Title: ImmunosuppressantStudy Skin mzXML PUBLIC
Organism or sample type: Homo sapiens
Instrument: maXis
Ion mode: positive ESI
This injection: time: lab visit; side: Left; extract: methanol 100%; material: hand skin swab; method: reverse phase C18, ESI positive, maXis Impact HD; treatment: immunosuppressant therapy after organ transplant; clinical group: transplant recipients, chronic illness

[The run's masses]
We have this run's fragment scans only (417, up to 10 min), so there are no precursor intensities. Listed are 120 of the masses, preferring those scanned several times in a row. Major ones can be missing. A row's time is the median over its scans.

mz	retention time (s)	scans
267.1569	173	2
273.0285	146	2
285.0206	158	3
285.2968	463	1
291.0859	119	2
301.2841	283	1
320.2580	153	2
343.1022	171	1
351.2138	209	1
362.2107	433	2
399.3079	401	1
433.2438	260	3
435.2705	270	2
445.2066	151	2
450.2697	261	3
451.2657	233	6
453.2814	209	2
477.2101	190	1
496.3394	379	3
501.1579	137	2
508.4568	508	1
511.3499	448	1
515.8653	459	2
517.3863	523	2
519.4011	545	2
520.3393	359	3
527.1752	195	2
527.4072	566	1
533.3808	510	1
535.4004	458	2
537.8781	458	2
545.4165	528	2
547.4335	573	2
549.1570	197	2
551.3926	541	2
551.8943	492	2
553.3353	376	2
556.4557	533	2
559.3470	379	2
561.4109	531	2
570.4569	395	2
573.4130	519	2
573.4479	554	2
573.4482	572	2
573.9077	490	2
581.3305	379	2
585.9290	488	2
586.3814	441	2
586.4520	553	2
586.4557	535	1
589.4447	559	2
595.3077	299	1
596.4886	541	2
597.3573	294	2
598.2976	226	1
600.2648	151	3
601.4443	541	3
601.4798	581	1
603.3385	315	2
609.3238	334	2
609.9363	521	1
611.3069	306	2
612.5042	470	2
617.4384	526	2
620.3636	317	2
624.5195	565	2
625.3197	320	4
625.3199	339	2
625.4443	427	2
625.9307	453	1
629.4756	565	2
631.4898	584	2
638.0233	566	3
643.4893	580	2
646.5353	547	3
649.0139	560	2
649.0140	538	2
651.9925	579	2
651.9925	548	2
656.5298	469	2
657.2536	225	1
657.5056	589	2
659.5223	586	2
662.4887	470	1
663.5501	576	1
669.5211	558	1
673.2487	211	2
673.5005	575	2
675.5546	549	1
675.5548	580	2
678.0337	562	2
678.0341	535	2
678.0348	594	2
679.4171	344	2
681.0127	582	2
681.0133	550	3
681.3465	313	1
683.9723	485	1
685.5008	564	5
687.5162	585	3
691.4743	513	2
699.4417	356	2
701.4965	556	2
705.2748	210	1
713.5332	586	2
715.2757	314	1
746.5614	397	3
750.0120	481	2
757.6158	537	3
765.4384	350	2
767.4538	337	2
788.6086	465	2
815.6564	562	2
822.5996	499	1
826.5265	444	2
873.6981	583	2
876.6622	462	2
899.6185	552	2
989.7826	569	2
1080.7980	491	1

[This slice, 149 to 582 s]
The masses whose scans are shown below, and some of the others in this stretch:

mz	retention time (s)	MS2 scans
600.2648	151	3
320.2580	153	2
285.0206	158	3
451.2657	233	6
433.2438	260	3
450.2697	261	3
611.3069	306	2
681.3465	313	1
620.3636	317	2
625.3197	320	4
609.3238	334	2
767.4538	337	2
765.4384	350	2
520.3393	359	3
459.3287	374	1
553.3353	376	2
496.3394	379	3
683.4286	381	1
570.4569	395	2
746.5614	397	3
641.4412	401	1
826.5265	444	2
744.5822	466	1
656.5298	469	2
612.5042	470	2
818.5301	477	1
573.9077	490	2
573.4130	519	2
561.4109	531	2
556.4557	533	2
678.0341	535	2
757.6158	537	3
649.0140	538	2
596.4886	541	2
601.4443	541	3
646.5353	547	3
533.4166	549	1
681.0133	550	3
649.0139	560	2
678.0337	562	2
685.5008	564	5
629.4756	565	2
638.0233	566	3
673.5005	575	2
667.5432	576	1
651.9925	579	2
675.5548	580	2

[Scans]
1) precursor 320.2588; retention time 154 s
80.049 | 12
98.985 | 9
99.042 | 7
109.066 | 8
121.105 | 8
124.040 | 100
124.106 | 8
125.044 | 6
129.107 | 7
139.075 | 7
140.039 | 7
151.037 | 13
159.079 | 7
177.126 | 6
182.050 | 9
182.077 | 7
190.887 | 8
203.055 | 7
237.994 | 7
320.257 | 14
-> The ion is C20H34NO2+.
Peak formulas, by exact mass:
80.049 C5H6N+
124.040 C6H6NO2+
139.075 C8H11O2+
320.257 C20H34NO2+ (precursor)

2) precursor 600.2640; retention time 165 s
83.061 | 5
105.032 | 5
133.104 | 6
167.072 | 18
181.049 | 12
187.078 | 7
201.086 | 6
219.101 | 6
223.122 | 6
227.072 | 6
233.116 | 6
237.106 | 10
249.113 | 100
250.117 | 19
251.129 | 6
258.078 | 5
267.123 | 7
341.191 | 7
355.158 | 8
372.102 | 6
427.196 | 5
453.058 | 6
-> Lyoniresinol 9'-glucoside, COc1cc(C2c3c(cc(OC)c(O)c3OC)CC(CO)C2COC2OC(CO)C(O)C(O)C2O)cc(OC)c1O or a close isomer (C28H38O13, [M+NH4]+).
Possible structures for C28H38O13 [M+NH4]+ (probability):
0.46 Lyoniresinol 9'-glucoside, COc1cc(C2c3c(cc(OC)c(O)c3OC)CC(CO)C2COC2OC(CO)C(O)C(O)C2O)cc(OC)c1O
0.06 Lyoniresinol 9-glucoside, COc1cc(C2c3c(cc(OC)c(O)c3OC)CC(COC3OC(CO)C(O)C(O)C3O)C2CO)cc(OC)c1O
0.48 other
Peak formulas, by exact mass:
181.049 C9H9O4+
219.101 C13H15O3+
227.072 C14H11O3+
233.116 C14H17O3+
249.113 C14H17O4+
251.129 C14H19O4+
267.123 C14H19O5+
341.191 C25H25O+
355.158 C14H27O10+
427.196 C21H31O9+

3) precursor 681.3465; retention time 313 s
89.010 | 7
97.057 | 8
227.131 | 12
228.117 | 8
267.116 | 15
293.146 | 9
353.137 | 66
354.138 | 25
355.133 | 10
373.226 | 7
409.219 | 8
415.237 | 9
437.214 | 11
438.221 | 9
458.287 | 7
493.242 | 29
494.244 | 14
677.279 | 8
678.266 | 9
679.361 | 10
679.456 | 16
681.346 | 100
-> Ion C38H43F2N8O2+; neutral C38H42F2N8O2, RDBE 21; structure open.
Peak formulas, by exact mass:
97.057 C2H7F2N2+
228.117 C15H15FN+
353.137 C22H19F2O2+
409.219 C24H27F2N4+
681.346 C38H43F2N8O2+ (precursor)

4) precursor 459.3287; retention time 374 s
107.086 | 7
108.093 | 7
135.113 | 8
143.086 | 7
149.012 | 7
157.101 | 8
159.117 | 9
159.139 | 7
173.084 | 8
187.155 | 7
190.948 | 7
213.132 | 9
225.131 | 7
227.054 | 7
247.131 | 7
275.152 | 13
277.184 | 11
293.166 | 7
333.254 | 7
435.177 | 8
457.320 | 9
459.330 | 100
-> The ion is C23H48NaO7+. This ion alone may not settle the call.

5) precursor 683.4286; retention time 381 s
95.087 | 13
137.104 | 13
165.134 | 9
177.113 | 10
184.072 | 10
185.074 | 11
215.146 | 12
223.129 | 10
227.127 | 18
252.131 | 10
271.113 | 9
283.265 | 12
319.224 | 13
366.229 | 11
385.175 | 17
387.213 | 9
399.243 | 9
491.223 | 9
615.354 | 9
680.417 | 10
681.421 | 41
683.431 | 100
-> No formula scored well. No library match.

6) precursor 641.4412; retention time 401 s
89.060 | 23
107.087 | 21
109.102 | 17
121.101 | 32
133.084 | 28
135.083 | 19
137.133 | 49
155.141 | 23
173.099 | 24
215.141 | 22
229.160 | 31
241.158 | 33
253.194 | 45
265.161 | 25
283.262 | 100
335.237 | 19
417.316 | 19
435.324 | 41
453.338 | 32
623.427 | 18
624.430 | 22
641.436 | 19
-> Best ion formula, uncertain: C39H61O7+.
Peak formulas, by exact mass:
109.102 C8H13+
121.101 C9H13+
137.133 C10H17+
229.160 C16H21O+
241.158 C17H21O+
253.194 C19H25+
283.262 C18H35O2+
335.237 C24H31O+
417.316 C30H41O+
435.324 C30H43O2+
453.338 C30H45O3+
641.436 C39H61O7+ (precursor)

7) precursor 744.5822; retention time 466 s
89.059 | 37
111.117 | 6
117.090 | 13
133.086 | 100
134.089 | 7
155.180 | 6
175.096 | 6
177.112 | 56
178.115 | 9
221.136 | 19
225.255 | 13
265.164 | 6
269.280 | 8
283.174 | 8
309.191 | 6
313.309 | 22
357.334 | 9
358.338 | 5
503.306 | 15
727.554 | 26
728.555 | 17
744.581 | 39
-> Ion C38H82NO12+, likely [M+NH4]+ of C38H78O12; structure open.
Possible structures for C38H78O12 [M+NH4]+ (probability):
0.43 CCCCCCCCCCCCCCCCOCCOCCOCCOCCOCCOCCOCCOCCOCCOCCOCCO
0.57 other
Peak formulas, by exact mass:
89.059 C4H9O2+
111.117 C8H15+
117.090 C6H13O2+
133.086 C6H13O3+
155.180 C11H23+
175.096 C8H15O4+
177.112 C8H17O4+
265.164 C12H25O6+
283.174 C12H27O7+
309.191 C14H29O7+
313.309 C20H41O2+
357.334 C22H45O3+
503.306 C22H47O12+
727.554 C38H79O12+ (loss of NH3)
728.555 C37H78NO12+ (loss of CH4)
744.581 C38H82NO12+ (precursor)

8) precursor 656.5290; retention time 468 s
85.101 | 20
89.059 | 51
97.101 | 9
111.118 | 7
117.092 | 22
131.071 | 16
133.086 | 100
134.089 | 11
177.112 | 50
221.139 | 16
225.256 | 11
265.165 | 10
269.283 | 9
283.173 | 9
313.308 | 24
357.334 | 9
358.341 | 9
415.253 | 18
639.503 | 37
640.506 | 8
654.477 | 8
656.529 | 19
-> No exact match. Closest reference: Polidocanol, CCCCCCCCCCCCOCCOCCOCCOCCOCCOCCOCCOCCOCCO ([M+NH4]+ 600.4681), shifted by +56.0626 (+C4H8). Likely C34H70O10, observed as [M+NH4]+. The link is tentative.
Peak formulas, by exact mass:
85.101 C6H13+
97.101 C7H13+
117.092 C6H13O2+
131.071 C6H11O3+
265.165 C12H25O6+
269.283 C18H37O+
313.308 C20H41O2+
415.253 C18H39O10+
639.503 C34H71O10+ (loss of NH3)
656.529 C34H74NO10+ (precursor)

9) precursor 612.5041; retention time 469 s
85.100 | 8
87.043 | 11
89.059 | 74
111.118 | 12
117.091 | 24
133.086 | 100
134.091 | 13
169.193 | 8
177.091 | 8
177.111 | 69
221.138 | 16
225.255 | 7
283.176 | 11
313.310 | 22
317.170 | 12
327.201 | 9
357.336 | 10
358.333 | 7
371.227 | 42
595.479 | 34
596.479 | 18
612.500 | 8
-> Ion C32H70NO9+, likely [M+NH4]+ of C32H66O9; structure open. Likely class: Organooxygen compounds.
Possible structures for C32H66O9 [M+NH4]+ (probability):
0.48 CCCCCCCCCCCCCCCCOCCOCCOCCOCCOCCOCCOCCOCCO
0.52 other
Peak formulas, by exact mass:
85.100 C6H13+
87.043 C4H7O2+
117.091 C6H13O2+
177.091 C11H13O2+
283.176 C12H27O7+
313.310 C20H41O2+
327.201 C14H31O8+
371.227 C16H35O9+
595.479 C32H67O9+ (loss of NH3)
612.500 C32H70NO9+ (precursor)

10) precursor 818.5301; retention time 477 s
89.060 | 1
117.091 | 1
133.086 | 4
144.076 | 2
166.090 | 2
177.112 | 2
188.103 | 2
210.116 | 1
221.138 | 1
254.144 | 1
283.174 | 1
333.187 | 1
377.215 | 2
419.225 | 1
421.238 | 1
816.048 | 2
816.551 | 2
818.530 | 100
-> Low-mass fragments fit 144.076 C5H10N3O2+, 89.060 C4H9O2+. Commonly read as 89.060 (polyethylene glycol unit), though other structures fit. No formula scored well. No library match.

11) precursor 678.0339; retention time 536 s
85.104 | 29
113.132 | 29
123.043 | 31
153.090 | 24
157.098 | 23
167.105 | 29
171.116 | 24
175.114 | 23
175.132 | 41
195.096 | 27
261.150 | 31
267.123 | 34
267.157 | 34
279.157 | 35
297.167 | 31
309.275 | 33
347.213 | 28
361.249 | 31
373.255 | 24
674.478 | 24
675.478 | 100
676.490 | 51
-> Low-mass fragments fit 171.116 C13H15+, 113.132 C8H17+. No formula scored well. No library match.

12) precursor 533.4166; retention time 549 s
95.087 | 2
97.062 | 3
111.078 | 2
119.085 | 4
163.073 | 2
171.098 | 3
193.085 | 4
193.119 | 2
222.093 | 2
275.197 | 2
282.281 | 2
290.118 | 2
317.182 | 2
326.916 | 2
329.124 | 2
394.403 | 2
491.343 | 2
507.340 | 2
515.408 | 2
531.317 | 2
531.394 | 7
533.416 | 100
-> Precursor loses H2O to 515.408. Low-mass fragments fit 119.085 C9H11+. No formula scored well. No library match.

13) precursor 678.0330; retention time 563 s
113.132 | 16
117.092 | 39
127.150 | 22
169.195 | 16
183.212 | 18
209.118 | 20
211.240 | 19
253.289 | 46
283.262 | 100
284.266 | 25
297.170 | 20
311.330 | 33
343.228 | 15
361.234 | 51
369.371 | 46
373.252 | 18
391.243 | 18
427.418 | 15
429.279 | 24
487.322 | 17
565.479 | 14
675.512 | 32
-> Low-mass fragments fit 169.195 C12H25+, 117.092 C6H13O2+, 113.132 C8H17+. No formula scored well. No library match.

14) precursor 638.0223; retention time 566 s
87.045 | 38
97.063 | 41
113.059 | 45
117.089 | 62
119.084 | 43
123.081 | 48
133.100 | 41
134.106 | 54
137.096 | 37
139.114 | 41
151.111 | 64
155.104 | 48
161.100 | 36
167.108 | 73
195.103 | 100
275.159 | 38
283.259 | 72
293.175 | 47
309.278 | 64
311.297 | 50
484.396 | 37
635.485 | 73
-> Low-mass fragments fit 133.100 C10H13+, 87.045 C4H7O2+. No formula scored well. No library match.

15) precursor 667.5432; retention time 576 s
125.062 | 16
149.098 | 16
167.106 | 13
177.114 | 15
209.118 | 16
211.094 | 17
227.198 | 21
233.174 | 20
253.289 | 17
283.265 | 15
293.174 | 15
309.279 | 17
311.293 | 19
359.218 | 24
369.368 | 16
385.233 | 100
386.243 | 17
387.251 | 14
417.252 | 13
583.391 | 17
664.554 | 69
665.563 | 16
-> No formula scored well. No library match.

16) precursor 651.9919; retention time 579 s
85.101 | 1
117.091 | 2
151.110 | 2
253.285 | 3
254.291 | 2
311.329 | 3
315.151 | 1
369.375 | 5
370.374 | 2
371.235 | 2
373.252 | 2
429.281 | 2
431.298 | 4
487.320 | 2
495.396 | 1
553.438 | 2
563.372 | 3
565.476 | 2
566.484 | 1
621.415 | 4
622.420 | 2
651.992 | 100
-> Low-mass fragments fit 85.101 C6H13+. No formula scored well. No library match.

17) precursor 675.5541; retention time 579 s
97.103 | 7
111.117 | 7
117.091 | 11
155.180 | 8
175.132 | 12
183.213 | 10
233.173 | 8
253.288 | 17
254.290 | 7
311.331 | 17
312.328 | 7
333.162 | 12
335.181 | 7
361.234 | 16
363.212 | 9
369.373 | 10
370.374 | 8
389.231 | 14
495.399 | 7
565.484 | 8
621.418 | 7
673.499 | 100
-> Low-mass fragments fit 155.180 C11H23+, 117.091 C6H13O2+, 111.117 C8H15+. No formula scored well. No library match.

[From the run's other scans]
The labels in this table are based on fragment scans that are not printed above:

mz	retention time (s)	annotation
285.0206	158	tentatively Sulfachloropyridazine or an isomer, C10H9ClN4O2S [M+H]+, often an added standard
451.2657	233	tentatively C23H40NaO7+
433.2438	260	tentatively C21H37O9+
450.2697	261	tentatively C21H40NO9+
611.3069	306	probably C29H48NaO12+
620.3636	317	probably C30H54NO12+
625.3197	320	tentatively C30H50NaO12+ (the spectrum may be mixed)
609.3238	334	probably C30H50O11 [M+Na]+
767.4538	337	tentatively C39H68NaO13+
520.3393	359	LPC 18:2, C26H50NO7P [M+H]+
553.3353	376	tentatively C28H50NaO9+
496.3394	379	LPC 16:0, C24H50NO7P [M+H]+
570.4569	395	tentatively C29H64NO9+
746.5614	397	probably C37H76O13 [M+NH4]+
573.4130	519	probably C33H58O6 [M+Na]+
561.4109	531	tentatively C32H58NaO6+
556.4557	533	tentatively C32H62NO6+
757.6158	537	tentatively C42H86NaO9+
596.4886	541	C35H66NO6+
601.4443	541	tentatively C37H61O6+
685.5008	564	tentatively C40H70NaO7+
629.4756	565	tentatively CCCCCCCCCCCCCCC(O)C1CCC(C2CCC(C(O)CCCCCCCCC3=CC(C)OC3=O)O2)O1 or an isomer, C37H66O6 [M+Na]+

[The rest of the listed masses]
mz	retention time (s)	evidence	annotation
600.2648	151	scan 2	Lyoniresinol 9'-glucoside or an isomer, C28H38O13 [M+NH4]+
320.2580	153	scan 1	C20H34NO2+
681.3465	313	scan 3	C38H43F2N8O2+
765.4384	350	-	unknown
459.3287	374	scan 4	probably C23H48NaO7+
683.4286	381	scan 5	unknown
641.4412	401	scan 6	tentatively C39H61O7+
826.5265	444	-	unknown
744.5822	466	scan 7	probably C38H78O12 [M+NH4]+
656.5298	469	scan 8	probably C34H70O10 [M+NH4]+
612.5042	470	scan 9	probably C32H66O9 [M+NH4]+
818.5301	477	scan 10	unknown
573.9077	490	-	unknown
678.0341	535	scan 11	unknown
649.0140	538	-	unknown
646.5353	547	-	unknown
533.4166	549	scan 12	unknown
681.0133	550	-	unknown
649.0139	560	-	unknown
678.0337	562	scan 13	unknown
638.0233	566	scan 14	unknown
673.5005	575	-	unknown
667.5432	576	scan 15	unknown
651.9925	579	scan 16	unknown
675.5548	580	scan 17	unknown